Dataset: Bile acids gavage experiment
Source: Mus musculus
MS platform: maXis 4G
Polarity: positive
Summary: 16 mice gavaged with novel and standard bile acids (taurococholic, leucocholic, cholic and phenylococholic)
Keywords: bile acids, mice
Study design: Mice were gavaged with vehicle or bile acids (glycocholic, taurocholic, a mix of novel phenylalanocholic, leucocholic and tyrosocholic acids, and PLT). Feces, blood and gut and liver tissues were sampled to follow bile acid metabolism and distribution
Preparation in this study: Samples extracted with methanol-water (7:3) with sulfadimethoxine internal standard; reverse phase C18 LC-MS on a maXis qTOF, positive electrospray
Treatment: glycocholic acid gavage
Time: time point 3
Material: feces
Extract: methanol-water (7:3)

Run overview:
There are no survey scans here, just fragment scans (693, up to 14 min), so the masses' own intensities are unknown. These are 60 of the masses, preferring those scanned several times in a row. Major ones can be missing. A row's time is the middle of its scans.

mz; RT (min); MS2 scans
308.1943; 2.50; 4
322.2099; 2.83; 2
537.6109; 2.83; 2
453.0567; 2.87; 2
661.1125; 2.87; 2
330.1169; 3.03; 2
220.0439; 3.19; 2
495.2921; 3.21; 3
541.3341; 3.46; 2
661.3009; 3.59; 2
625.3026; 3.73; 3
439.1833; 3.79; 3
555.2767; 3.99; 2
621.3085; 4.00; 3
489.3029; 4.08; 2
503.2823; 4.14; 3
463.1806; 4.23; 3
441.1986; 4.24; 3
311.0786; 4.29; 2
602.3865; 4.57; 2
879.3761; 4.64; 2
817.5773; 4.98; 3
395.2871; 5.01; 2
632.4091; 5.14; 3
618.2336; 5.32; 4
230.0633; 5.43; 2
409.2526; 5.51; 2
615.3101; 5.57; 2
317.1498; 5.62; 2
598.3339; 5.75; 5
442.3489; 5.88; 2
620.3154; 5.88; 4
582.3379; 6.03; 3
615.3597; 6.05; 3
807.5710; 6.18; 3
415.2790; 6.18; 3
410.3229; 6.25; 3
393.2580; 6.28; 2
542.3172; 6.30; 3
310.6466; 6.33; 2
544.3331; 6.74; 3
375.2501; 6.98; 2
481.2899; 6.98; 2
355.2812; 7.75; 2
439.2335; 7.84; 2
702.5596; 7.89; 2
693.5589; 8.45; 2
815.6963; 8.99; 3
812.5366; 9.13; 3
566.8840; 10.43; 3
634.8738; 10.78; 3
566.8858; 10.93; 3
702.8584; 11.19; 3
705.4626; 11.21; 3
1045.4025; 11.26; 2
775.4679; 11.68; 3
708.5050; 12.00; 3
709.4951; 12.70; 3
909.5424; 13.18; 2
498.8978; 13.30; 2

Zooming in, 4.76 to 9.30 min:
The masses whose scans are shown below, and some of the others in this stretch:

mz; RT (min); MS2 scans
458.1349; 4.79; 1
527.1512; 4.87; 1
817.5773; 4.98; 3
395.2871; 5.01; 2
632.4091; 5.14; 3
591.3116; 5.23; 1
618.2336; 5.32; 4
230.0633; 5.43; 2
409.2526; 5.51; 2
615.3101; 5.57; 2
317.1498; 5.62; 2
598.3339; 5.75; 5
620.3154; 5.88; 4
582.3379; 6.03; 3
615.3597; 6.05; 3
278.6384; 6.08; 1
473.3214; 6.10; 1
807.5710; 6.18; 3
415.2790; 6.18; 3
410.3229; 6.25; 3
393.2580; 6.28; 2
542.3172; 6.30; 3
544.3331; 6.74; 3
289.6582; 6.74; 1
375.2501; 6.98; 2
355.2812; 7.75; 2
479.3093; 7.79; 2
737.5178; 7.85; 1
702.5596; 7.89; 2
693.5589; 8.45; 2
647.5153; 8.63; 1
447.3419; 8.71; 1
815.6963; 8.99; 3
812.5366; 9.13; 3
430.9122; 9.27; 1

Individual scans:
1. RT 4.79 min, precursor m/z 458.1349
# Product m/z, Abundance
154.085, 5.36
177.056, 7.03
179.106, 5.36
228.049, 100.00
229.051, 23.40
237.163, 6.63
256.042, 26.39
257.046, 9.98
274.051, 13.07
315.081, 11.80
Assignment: Tentative composition C22H24N3O6S+.
Fragment ions: 154.085 = C8H12NO2+; 177.056 = C10H9O3+; 179.106 = C11H15O2+; 237.163 = C18H21+; 256.042 = C14H10NO2S+; 315.081 = C16H15N2O3S+

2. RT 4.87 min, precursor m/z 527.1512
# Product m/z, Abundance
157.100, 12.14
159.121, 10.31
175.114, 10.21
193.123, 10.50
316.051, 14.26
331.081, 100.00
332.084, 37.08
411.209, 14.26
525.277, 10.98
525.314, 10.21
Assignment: Tentative composition C25H28NaO11+. A better scan would help confirm this.
Fragment ions: 157.100 = C12H13+; 193.123 = C12H17O2+

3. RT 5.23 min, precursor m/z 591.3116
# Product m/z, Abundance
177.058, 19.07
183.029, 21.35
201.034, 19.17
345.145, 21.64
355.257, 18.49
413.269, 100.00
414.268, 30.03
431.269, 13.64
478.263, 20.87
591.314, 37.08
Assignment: Not annotated.

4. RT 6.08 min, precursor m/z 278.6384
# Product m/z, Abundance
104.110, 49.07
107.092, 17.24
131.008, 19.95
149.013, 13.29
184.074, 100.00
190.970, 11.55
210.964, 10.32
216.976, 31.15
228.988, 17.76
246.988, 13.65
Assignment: No annotation.

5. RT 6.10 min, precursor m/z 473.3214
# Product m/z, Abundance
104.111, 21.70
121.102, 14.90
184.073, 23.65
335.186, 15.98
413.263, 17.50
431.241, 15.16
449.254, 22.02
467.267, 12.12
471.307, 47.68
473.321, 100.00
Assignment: By mass alone: 121.102 C9H13+.

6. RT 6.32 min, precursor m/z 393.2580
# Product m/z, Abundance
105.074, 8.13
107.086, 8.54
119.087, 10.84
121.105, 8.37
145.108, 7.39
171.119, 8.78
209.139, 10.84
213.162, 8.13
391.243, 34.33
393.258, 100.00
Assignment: By mass alone: 145.108 C5H13N4O+, 119.087 C9H11+, 107.086 C8H11+.

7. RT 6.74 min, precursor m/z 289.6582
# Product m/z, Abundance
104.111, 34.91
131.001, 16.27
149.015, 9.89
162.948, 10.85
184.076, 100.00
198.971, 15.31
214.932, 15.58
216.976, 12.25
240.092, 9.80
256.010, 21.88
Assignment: No confident match or formula.

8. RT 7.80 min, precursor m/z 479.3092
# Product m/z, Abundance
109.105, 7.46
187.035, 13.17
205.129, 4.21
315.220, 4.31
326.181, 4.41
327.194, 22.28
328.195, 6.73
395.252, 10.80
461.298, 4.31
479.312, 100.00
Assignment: No confident match or formula.

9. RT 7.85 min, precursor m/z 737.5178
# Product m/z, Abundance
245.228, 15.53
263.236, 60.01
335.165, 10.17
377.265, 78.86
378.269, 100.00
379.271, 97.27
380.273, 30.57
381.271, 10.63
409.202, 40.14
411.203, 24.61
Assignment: Ranked ion formulas (unconfirmed): C41H74N2O7P+, score 0.09.

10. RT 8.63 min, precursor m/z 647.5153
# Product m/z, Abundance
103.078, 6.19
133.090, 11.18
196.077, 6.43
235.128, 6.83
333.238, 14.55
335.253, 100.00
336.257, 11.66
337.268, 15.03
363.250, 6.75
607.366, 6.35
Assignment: Ion formula C38H72NaO6+; adduct and structure open. A better scan would help confirm this.

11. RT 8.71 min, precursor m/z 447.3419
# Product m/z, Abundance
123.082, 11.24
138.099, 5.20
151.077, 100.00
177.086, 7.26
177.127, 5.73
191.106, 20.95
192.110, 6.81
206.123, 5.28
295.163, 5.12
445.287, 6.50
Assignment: Tentative composition C28H47O4+. A better scan would help confirm this. Some main peaks are unassigned, so the spectrum may be mixed.

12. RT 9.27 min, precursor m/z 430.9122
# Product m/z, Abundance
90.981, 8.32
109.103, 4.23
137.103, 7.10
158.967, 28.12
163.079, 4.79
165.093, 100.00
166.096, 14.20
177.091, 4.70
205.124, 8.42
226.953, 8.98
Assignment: Likely salt cluster ion.

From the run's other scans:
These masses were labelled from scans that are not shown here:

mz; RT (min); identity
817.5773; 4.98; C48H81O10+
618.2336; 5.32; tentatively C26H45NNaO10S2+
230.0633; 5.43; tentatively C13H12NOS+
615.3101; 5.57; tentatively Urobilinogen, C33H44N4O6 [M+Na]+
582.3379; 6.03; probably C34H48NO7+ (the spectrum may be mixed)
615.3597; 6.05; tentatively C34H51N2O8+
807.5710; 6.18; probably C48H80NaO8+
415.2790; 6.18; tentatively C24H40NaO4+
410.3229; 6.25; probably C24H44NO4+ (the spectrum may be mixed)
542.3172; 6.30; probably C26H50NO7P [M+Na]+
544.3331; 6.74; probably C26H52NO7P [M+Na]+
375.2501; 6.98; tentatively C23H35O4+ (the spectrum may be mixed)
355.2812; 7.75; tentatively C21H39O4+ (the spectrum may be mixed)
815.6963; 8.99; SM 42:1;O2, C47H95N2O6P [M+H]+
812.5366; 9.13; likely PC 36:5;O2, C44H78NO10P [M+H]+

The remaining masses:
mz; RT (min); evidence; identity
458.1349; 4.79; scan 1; tentatively C22H24N3O6S+
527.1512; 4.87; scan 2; tentatively C25H28NaO11+
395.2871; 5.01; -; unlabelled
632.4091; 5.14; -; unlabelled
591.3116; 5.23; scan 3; unlabelled
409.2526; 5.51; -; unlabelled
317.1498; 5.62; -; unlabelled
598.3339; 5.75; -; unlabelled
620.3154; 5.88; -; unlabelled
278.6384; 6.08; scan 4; unlabelled
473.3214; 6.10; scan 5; unlabelled
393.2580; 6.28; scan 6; unlabelled
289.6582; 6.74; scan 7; unlabelled
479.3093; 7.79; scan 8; unlabelled
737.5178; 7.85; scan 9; unlabelled
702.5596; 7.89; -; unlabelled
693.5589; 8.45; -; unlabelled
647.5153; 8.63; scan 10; probably C38H72NaO6+
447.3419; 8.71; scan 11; tentatively C28H47O4+ (the spectrum may be mixed)
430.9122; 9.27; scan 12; probably a salt cluster ion